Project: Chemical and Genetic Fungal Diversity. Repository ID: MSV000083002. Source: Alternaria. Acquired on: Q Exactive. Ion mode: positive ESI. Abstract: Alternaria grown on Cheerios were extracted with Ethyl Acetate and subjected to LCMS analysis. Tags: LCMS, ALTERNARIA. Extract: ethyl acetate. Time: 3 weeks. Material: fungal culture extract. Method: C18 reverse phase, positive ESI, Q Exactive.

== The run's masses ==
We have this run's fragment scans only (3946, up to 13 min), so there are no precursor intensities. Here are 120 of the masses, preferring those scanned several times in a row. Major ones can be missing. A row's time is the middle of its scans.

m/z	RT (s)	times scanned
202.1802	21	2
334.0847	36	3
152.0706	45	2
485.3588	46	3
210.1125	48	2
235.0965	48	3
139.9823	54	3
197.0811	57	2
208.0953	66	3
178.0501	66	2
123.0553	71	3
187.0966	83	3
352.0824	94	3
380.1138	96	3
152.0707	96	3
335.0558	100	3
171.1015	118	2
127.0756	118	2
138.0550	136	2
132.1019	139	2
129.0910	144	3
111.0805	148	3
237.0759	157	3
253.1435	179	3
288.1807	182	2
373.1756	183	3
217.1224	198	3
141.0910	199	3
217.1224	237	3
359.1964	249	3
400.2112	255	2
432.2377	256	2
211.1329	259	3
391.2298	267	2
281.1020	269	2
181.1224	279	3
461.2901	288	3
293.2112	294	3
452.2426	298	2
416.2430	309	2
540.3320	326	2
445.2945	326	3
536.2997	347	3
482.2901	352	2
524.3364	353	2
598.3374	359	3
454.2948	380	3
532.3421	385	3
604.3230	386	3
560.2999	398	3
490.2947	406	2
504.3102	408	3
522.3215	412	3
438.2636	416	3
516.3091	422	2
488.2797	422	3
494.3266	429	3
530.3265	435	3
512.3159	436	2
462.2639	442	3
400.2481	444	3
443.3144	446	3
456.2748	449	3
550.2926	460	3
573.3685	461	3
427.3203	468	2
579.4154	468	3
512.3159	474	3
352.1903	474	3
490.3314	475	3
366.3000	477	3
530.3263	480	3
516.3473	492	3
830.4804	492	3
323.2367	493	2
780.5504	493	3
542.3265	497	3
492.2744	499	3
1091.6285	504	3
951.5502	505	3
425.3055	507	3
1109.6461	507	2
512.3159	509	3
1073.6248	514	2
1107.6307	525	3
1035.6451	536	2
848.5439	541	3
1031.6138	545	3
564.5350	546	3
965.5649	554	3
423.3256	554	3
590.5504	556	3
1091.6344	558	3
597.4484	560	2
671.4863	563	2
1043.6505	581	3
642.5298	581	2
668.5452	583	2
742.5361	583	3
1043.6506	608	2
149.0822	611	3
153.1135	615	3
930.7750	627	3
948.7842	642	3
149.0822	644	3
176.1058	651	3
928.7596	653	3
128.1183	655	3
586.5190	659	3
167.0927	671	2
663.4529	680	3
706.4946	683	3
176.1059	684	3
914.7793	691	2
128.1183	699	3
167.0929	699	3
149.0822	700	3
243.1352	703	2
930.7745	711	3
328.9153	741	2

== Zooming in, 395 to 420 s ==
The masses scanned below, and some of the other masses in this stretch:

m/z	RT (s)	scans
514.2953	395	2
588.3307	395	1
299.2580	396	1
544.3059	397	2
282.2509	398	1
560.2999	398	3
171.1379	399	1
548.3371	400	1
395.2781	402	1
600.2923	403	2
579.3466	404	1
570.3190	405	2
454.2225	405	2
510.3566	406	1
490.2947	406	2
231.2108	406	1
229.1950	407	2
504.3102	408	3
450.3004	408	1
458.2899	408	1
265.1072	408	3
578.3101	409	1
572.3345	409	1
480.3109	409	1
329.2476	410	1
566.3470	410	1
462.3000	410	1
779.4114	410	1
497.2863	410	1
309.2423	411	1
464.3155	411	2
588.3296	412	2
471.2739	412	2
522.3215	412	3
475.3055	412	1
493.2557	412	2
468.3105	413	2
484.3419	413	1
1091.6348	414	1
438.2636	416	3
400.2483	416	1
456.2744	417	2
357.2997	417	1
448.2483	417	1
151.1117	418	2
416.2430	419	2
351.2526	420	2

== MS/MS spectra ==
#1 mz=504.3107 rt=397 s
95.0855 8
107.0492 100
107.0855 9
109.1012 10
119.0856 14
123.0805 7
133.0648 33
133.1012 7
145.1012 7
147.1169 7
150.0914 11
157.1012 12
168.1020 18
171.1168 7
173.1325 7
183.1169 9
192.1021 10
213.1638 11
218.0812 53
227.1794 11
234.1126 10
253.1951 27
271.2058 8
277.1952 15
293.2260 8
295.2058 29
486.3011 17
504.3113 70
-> Ion formula probably C32H42NO4+. Another ion of the same compound would help confirm this. Estimated probability 0.77.
Peak formulas, by exact mass:
m/z 95.0855 C7H11+
m/z 107.0492 C7H7O+
m/z 107.0855 C8H11+
m/z 109.1012 C8H13+
m/z 119.0856 C9H11+
m/z 123.0805 C8H11O+
m/z 133.0648 C9H9O+
m/z 145.1012 C11H13+
m/z 150.0914 C9H12NO+
m/z 157.1012 C12H13+
m/z 168.1020 C9H14NO2+
m/z 171.1168 C13H15+
m/z 173.1325 C13H17+
m/z 183.1169 C14H15+
m/z 192.1021 C11H14NO2+
m/z 213.1638 C16H21+
m/z 218.0812 C12H12NO3+
m/z 227.1794 C17H23+
m/z 234.1126 C13H16NO3+
m/z 253.1951 C19H25+
m/z 271.2058 C19H27O+
m/z 277.1952 C21H25+
m/z 293.2260 C22H29+
m/z 295.2058 C21H27O+
m/z 486.3011 C32H40NO3+ (H2O lost)
m/z 504.3113 C32H42NO4+ precursor

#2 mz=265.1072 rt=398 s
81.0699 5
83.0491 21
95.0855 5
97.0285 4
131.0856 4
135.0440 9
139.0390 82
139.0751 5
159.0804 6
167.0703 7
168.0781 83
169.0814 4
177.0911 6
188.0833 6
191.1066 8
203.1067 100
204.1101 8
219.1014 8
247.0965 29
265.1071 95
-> Ion formula C14H17O5+; adduct and structure open. Estimated probability 1.00.
Peak formulas, by exact mass:
m/z 81.0699 C6H9+
m/z 83.0491 C5H7O+
m/z 95.0855 C7H11+
m/z 97.0285 C5H5O2+
m/z 131.0856 C10H11+
m/z 135.0440 C8H7O2+
m/z 139.0390 C7H7O3+
m/z 139.0751 C8H11O2+
m/z 159.0804 C11H11O+
m/z 167.0703 C9H11O3+ (C5H6O2 lost)
m/z 168.0781 C9H12O3+•
m/z 177.0911 C11H13O2+ (C3H4O3 lost)
m/z 191.1066 C12H15O2+ (C2H2O3 lost)
m/z 203.1067 C13H15O2+ (CH2O3 lost)
m/z 219.1014 C13H15O3+ (CH2O2 lost)
m/z 247.0965 C14H15O4+ (H2O lost)
m/z 265.1071 C14H17O5+ precursor

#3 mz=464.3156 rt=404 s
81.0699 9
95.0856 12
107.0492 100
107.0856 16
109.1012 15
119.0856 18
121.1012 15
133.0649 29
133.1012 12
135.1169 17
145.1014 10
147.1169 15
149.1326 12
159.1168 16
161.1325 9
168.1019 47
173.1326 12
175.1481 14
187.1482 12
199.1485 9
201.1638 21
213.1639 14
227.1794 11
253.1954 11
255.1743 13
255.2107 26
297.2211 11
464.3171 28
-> Ion formula probably C30H42NO3+. Estimated probability 0.76.
Peak formulas, by exact mass:
m/z 81.0699 C6H9+
m/z 95.0856 C7H11+
m/z 107.0492 C7H7O+
m/z 107.0856 C8H11+
m/z 109.1012 C8H13+
m/z 119.0856 C9H11+
m/z 133.0649 C9H9O+
m/z 145.1014 C11H13+
m/z 149.1326 C11H17+
m/z 159.1168 C12H15+
m/z 161.1325 C12H17+
m/z 168.1019 C9H14NO2+
m/z 173.1326 C13H17+
m/z 175.1481 C13H19+
m/z 187.1482 C14H19+
m/z 199.1485 C15H19+
m/z 201.1638 C15H21+
m/z 213.1639 C16H21+
m/z 227.1794 C17H23+
m/z 253.1954 C19H25+
m/z 255.1743 C18H23O+
m/z 255.2107 C19H27+
m/z 297.2211 C21H29O+
m/z 464.3171 C30H42NO3+ precursor

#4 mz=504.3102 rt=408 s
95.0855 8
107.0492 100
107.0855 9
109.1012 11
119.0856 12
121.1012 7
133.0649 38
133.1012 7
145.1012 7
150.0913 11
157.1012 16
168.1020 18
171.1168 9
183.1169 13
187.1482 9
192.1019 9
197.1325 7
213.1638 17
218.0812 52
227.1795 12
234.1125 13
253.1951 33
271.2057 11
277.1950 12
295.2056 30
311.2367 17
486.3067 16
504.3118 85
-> Ion formula probably C32H42NO4+. A better scan would help confirm this. Estimated probability 0.81.
Chance of each structure for C32H41NO4 [M+H]+:
C=CC1(C)C=C(C)C2C3C(Oc4ccc(cc4)CC4(O)CC(C(=O)N4)C(=O)C31)C1C(C)CC(C)CC21C 0.14
C=CC1(C)C=C(C)C2C3C(Oc4ccc(cc4)CC4C(=O)NC(O)C4C(=O)C31)C1C(C)CC(C)CC21C 0.07
Phomopsichalasin, CC1=CC2(C)C3C(C)=CC4(C)CC(C)CCC4C3C(=O)C23C(O)=NC(O)(Cc2ccc(O)cc2)C3C1C 0.03
other 0.76
Peak formulas, by exact mass:
m/z 95.0855 C7H11+
m/z 107.0492 C7H7O+
m/z 107.0855 C8H11+
m/z 109.1012 C8H13+
m/z 119.0856 C9H11+
m/z 133.0649 C9H9O+
m/z 145.1012 C11H13+
m/z 150.0913 C9H12NO+
m/z 157.1012 C12H13+
m/z 168.1020 C9H14NO2+
m/z 171.1168 C13H15+
m/z 183.1169 C14H15+
m/z 187.1482 C14H19+
m/z 192.1019 C11H14NO2+
m/z 197.1325 C15H17+
m/z 213.1638 C16H21+
m/z 218.0812 C12H12NO3+
m/z 227.1795 C17H23+
m/z 234.1125 C13H16NO3+
m/z 253.1951 C19H25+
m/z 271.2057 C19H27O+
m/z 277.1950 C21H25+
m/z 295.2056 C21H27O+
m/z 311.2367 C22H31O+
m/z 504.3118 C32H42NO4+ precursor

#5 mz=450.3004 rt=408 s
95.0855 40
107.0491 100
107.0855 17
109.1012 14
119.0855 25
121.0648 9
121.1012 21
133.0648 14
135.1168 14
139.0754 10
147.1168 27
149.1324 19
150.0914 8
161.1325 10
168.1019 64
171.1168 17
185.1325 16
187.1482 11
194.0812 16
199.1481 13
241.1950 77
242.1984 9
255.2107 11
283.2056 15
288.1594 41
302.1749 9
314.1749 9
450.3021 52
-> Ion formula probably C29H40NO3+. Estimated probability 0.74.
Peak formulas, by exact mass:
m/z 95.0855 C7H11+
m/z 107.0491 C7H7O+
m/z 107.0855 C8H11+
m/z 109.1012 C8H13+
m/z 119.0855 C9H11+
m/z 121.0648 C8H9O+
m/z 133.0648 C9H9O+
m/z 139.0754 C8H11O2+
m/z 149.1324 C11H17+
m/z 150.0914 C9H12NO+
m/z 161.1325 C12H17+
m/z 168.1019 C9H14NO2+
m/z 171.1168 C13H15+
m/z 185.1325 C14H17+
m/z 187.1482 C14H19+
m/z 194.0812 C10H12NO3+
m/z 199.1481 C15H19+
m/z 241.1950 C18H25+
m/z 255.2107 C19H27+
m/z 283.2056 C20H27O+
m/z 288.1594 C17H22NO3+
m/z 302.1749 C18H24NO3+
m/z 314.1749 C19H24NO3+
m/z 450.3021 C29H40NO3+ precursor

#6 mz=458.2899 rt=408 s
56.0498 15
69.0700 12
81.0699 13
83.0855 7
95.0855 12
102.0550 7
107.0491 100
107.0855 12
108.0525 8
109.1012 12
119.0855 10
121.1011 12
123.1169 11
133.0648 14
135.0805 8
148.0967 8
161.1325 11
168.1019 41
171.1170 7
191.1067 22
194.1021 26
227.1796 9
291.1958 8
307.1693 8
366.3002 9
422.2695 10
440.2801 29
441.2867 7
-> Ion formula C27H40NO5+; adduct and structure open. Estimated probability 0.99.
Peak formulas, by exact mass:
m/z 56.0498 C3H6N+
m/z 69.0700 C5H9+
m/z 81.0699 C6H9+
m/z 83.0855 C6H11+
m/z 95.0855 C7H11+
m/z 102.0550 C4H8NO2+
m/z 107.0491 C7H7O+
m/z 107.0855 C8H11+
m/z 109.1012 C8H13+
m/z 119.0855 C9H11+
m/z 123.1169 C9H15+
m/z 133.0648 C9H9O+
m/z 135.0805 C9H11O+
m/z 148.0967 C6H14NO3+
m/z 161.1325 C12H17+
m/z 168.1019 C9H14NO2+
m/z 171.1170 C13H15+
m/z 191.1067 C12H15O2+
m/z 194.1021 C7H16NO5+
m/z 227.1796 C17H23+
m/z 291.1958 C18H27O3+
m/z 422.2695 C27H36NO3+ (2 H2O lost)
m/z 440.2801 C27H38NO4+ (H2O lost)

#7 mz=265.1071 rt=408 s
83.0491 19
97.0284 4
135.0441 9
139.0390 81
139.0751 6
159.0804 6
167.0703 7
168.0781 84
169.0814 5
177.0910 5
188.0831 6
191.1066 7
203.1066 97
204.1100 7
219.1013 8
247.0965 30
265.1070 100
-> Tentatively COc1cc(C(C)C2OC(=O)C=C2C)oc(=O)c1C or a related isomer (C14H16O5, [M+H]+). Estimated probability 0.51.
Chance of each structure for C14H16O5 [M+H]+:
COc1cc(C(C)C2OC(=O)C=C2C)oc(=O)c1C 0.31
other 0.69
Peak formulas, by exact mass:
m/z 83.0491 C5H7O+
m/z 97.0284 C5H5O2+
m/z 135.0441 C8H7O2+
m/z 139.0390 C7H7O3+
m/z 139.0751 C8H11O2+
m/z 159.0804 C11H11O+
m/z 167.0703 C9H11O3+ (C5H6O2 lost)
m/z 168.0781 C9H12O3+•
m/z 177.0910 C11H13O2+ (C3H4O3 lost)
m/z 191.1066 C12H15O2+ (C2H2O3 lost)
m/z 203.1066 C13H15O2+ (CH2O3 lost)
m/z 219.1013 C13H15O3+ (CH2O2 lost)
m/z 247.0965 C14H15O4+ (H2O lost)
m/z 265.1070 C14H17O5+ precursor

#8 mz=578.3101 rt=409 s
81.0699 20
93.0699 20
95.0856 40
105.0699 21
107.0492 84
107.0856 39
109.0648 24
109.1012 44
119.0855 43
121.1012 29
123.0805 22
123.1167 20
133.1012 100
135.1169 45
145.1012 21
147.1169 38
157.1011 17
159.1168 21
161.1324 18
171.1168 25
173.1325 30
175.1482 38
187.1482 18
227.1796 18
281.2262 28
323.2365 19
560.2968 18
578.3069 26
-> Formula candidates: C34H44NO7+ 0.59; C27H49NO10P+ 0.33. If C34H44NO7+: fragments: 323.2365 C23H31O+, 281.2262 C21H29+, 227.1796 C17H23+, 187.1482 C14H19+, 175.1482 C13H19+, 173.1325 C13H17+, 171.1168 C13H15+, 161.1324 C12H17+, 159.1168 C12H15+, 157.1011 C12H13+, 145.1012 C11H13+, 123.1167 C9H15+, 123.0805 C8H11O+, 119.0855 C9H11+, 109.1012 C8H13+, 109.0648 C7H9O+, 107.0856 C8H11+, 107.0492 C7H7O+, 105.0699 C8H9+, 95.0856 C7H11+, 93.0699 C7H9+, 81.0699 C6H9+. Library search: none.

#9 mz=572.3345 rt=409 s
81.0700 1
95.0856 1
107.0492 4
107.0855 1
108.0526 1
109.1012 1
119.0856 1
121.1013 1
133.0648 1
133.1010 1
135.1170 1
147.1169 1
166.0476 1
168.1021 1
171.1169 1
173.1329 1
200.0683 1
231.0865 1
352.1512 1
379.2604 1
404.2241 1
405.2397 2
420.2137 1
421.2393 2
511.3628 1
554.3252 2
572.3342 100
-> Losses from the precursor: H2O to 554.3252. Low-mass fragments fit 173.1329 C13H17+, 171.1169 C13H15+, 168.1021 C9H14NO2+, 119.0856 C9H11+, 109.1012 C8H13+, 107.0855 C8H11+, 107.0492 C7H7O+, 95.0856 C7H11+, 81.0700 C6H9+. Formula candidates: C31H46N3O7+ 0.10. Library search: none.

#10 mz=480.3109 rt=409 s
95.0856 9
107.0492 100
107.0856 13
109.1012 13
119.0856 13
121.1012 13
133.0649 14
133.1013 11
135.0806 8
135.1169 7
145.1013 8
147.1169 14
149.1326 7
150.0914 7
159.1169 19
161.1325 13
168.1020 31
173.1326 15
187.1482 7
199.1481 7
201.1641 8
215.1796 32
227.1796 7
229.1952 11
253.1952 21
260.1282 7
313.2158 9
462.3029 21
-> Ion formula C30H42NO4+; adduct and structure open. Estimated probability 0.99.
Peak formulas, by exact mass:
m/z 95.0856 C7H11+
m/z 107.0492 C7H7O+
m/z 107.0856 C8H11+
m/z 109.1012 C8H13+
m/z 119.0856 C9H11+
m/z 133.0649 C9H9O+
m/z 135.0806 C9H11O+
m/z 145.1013 C11H13+
m/z 149.1326 C11H17+
m/z 150.0914 C9H12NO+
m/z 159.1169 C12H15+
m/z 161.1325 C12H17+
m/z 168.1020 C9H14NO2+
m/z 173.1326 C13H17+
m/z 187.1482 C14H19+
m/z 199.1481 C15H19+
m/z 201.1641 C15H21+
m/z 215.1796 C16H23+
m/z 227.1796 C17H23+
m/z 229.1952 C17H25+
m/z 253.1952 C19H25+
m/z 260.1282 C15H18NO3+
m/z 313.2158 C21H29O2+

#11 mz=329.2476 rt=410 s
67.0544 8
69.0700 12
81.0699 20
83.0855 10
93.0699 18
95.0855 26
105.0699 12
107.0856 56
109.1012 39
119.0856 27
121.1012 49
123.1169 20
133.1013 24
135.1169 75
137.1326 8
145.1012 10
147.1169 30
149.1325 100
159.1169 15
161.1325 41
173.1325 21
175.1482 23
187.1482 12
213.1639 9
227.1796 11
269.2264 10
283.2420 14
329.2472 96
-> Ion formula C22H33O2+; adduct and structure open. Estimated probability 1.00.
Peak formulas, by exact mass:
m/z 67.0544 C5H7+
m/z 69.0700 C5H9+
m/z 81.0699 C6H9+
m/z 83.0855 C6H11+
m/z 93.0699 C7H9+
m/z 95.0855 C7H11+
m/z 105.0699 C8H9+
m/z 107.0856 C8H11+
m/z 109.1012 C8H13+
m/z 119.0856 C9H11+
m/z 123.1169 C9H15+
m/z 137.1326 C10H17+
m/z 145.1012 C11H13+
m/z 149.1325 C11H17+
m/z 159.1169 C12H15+
m/z 161.1325 C12H17+
m/z 173.1325 C13H17+
m/z 175.1482 C13H19+
m/z 187.1482 C14H19+
m/z 213.1639 C16H21+
m/z 227.1796 C17H23+
m/z 269.2264 C20H29+ (C2H4O2 lost)
m/z 283.2420 C21H31+ (CH2O2 lost)
m/z 329.2472 C22H33O2+ precursor

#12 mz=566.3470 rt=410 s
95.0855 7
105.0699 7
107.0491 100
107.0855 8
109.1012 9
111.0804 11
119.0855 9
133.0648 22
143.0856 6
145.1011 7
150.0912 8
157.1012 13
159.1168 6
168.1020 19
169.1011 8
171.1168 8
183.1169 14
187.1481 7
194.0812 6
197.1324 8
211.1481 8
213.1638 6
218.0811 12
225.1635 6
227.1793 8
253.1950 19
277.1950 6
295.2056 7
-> Ion formula probably C34H48NO6+. Estimated probability 0.56.
Peak formulas, by exact mass:
m/z 95.0855 C7H11+
m/z 105.0699 C8H9+
m/z 107.0491 C7H7O+
m/z 107.0855 C8H11+
m/z 109.1012 C8H13+
m/z 111.0804 C7H11O+
m/z 119.0855 C9H11+
m/z 133.0648 C9H9O+
m/z 143.0856 C11H11+
m/z 145.1011 C11H13+
m/z 150.0912 C9H12NO+
m/z 157.1012 C12H13+
m/z 159.1168 C12H15+
m/z 168.1020 C9H14NO2+
m/z 169.1011 C13H13+
m/z 171.1168 C13H15+
m/z 183.1169 C14H15+
m/z 187.1481 C14H19+
m/z 194.0812 C10H12NO3+
m/z 197.1324 C15H17+
m/z 211.1481 C16H19+
m/z 213.1638 C16H21+
m/z 218.0811 C12H12NO3+
m/z 225.1635 C17H21+
m/z 227.1793 C17H23+
m/z 253.1950 C19H25+
m/z 277.1950 C21H25+
m/z 295.2056 C21H27O+

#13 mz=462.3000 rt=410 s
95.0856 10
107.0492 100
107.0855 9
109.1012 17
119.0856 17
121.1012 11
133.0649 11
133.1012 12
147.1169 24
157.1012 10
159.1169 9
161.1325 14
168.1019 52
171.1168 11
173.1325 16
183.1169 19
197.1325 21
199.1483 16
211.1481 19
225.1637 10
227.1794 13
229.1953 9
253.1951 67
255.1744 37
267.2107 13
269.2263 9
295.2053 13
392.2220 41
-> Ion formula probably C30H40NO3+. A better scan would help confirm this. Estimated probability 0.77.
Peak formulas, by exact mass:
m/z 95.0856 C7H11+
m/z 107.0492 C7H7O+
m/z 107.0855 C8H11+
m/z 109.1012 C8H13+
m/z 119.0856 C9H11+
m/z 133.0649 C9H9O+
m/z 157.1012 C12H13+
m/z 159.1169 C12H15+
m/z 161.1325 C12H17+
m/z 168.1019 C9H14NO2+
m/z 171.1168 C13H15+
m/z 173.1325 C13H17+
m/z 183.1169 C14H15+
m/z 197.1325 C15H17+
m/z 199.1483 C15H19+
m/z 211.1481 C16H19+
m/z 225.1637 C17H21+
m/z 227.1794 C17H23+
m/z 229.1953 C17H25+
m/z 253.1951 C19H25+
m/z 255.1744 C18H23O+
m/z 267.2107 C20H27+
m/z 269.2263 C20H29+
m/z 295.2053 C21H27O+
m/z 392.2220 C25H30NO3+ (C5H10 lost)

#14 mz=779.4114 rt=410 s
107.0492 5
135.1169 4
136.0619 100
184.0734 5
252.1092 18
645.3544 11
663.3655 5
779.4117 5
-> Ion C44H55N6O7+, likely [M+H]+ of C44H54N6O7; structure open. Estimated probability 0.80.
Peak formulas, by exact mass:
m/z 107.0492 C7H7O+
m/z 136.0619 C5H6N5+
m/z 252.1092 C10H14N5O3+
m/z 663.3655 C39H47N6O4+
m/z 779.4117 C44H55N6O7+ precursor

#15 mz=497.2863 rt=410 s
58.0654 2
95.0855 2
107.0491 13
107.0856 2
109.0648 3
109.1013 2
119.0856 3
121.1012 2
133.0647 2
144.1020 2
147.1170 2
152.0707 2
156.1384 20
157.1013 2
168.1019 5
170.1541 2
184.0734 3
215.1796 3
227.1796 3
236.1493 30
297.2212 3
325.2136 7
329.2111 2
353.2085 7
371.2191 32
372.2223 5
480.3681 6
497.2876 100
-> Ion formula probably C28H42NaO6+. A better scan would help confirm this.

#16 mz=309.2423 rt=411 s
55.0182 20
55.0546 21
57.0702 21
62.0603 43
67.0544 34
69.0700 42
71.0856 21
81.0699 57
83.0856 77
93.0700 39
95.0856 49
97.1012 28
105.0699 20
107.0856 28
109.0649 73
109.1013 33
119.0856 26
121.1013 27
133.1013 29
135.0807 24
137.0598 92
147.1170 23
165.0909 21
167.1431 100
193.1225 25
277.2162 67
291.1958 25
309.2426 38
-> Ion C19H33O3+, likely [M+H]+ of C19H32O3; structure open. Estimated probability 0.80.
Peak formulas, by exact mass:
m/z 55.0182 C3H3O+
m/z 55.0546 C4H7+
m/z 57.0702 C4H9+
m/z 67.0544 C5H7+
m/z 69.0700 C5H9+
m/z 71.0856 C5H11+
m/z 81.0699 C6H9+
m/z 83.0856 C6H11+
m/z 93.0700 C7H9+
m/z 95.0856 C7H11+
m/z 97.1012 C7H13+
m/z 105.0699 C8H9+
m/z 107.0856 C8H11+
m/z 109.0649 C7H9O+
m/z 109.1013 C8H13+
m/z 119.0856 C9H11+
m/z 135.0807 C9H11O+
m/z 137.0598 C8H9O2+
m/z 165.0909 C10H13O2+
m/z 167.1431 C11H19O+
m/z 193.1225 C12H17O2+
m/z 277.2162 C18H29O2+ (CH4O lost)
m/z 309.2426 C19H33O3+ precursor

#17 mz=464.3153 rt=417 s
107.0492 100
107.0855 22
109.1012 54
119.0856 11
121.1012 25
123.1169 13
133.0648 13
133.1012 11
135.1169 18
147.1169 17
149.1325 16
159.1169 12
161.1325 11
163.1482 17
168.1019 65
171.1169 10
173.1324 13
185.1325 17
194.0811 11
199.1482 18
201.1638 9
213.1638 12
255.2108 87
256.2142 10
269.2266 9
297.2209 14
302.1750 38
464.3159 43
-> Ion formula probably C30H42NO3+. Estimated probability 0.76.
Peak formulas, by exact mass:
m/z 107.0492 C7H7O+
m/z 107.0855 C8H11+
m/z 109.1012 C8H13+
m/z 119.0856 C9H11+
m/z 123.1169 C9H15+
m/z 133.0648 C9H9O+
m/z 149.1325 C11H17+
m/z 159.1169 C12H15+
m/z 161.1325 C12H17+
m/z 163.1482 C12H19+
m/z 168.1019 C9H14NO2+
m/z 171.1169 C13H15+
m/z 173.1324 C13H17+
m/z 185.1325 C14H17+
m/z 194.0811 C10H12NO3+
m/z 199.1482 C15H19+
m/z 201.1638 C15H21+
m/z 213.1638 C16H21+
m/z 255.2108 C19H27+
m/z 269.2266 C20H29+
m/z 297.2209 C21H29O+
m/z 302.1750 C18H24NO3+
m/z 464.3159 C30H42NO3+ precursor

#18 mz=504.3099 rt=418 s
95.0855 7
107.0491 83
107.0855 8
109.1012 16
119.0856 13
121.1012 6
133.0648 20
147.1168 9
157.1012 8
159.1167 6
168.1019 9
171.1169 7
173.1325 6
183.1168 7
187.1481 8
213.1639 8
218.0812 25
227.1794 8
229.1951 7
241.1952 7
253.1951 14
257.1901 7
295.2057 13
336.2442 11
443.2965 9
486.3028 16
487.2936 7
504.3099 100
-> Ion formula probably C30H43NNaO4+. Another ion of the same compound would help confirm this. Estimated probability 0.79.
Peak formulas, by exact mass:
m/z 95.0855 C7H11+
m/z 107.0491 C7H7O+
m/z 107.0855 C8H11+
m/z 109.1012 C8H13+
m/z 119.0856 C9H11+
m/z 133.0648 C9H9O+
m/z 157.1012 C12H13+
m/z 159.1167 C12H15+
m/z 168.1019 C9H14NO2+
m/z 171.1169 C13H15+
m/z 173.1325 C13H17+
m/z 183.1168 C14H15+
m/z 187.1481 C14H19+
m/z 213.1639 C16H21+
m/z 218.0812 C12H12NO3+
m/z 227.1794 C17H23+
m/z 229.1951 C17H25+
m/z 241.1952 C18H25+
m/z 253.1951 C19H25+
m/z 257.1901 C18H25O+
m/z 295.2057 C21H27O+
m/z 336.2442 C24H32O+•
m/z 504.3099 C30H43NNaO4+ precursor

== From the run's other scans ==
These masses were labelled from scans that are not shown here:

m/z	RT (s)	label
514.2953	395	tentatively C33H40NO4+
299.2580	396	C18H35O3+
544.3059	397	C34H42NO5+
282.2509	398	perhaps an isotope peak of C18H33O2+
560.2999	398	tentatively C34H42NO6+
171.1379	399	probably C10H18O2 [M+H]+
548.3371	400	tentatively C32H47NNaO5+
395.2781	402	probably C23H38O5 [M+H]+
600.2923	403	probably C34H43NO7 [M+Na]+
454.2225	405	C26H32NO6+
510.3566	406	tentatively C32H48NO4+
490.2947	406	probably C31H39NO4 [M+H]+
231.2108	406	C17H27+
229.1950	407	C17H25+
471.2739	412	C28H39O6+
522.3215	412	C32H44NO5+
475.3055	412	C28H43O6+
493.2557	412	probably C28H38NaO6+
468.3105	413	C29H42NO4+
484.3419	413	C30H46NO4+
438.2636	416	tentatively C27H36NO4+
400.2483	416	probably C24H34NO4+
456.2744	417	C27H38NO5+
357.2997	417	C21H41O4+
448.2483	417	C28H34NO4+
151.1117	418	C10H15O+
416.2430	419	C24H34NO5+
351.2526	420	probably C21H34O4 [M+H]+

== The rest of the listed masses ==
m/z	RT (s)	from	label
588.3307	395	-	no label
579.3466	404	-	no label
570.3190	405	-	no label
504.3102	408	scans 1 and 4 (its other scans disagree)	tentatively C32H42NO4+
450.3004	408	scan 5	tentatively C29H40NO3+
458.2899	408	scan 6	C27H40NO5+
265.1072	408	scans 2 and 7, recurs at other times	tentatively COc1cc(C(C)C2OC(=O)C=C2C)oc(=O)c1C or an isomer, C14H16O5 [M+H]+ (perhaps background, or a peak's tail)
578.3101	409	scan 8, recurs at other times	no label (perhaps background, or a peak's tail)
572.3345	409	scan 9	no label
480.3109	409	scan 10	C30H42NO4+
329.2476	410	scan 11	C22H33O2+
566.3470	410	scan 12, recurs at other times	tentatively C34H48NO6+ (perhaps background, or a peak's tail)
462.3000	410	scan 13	tentatively C30H40NO3+
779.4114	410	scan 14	probably C44H54N6O7 [M+H]+
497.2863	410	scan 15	tentatively C28H42NaO6+
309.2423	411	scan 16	probably C19H32O3 [M+H]+
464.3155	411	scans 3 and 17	tentatively C30H42NO3+
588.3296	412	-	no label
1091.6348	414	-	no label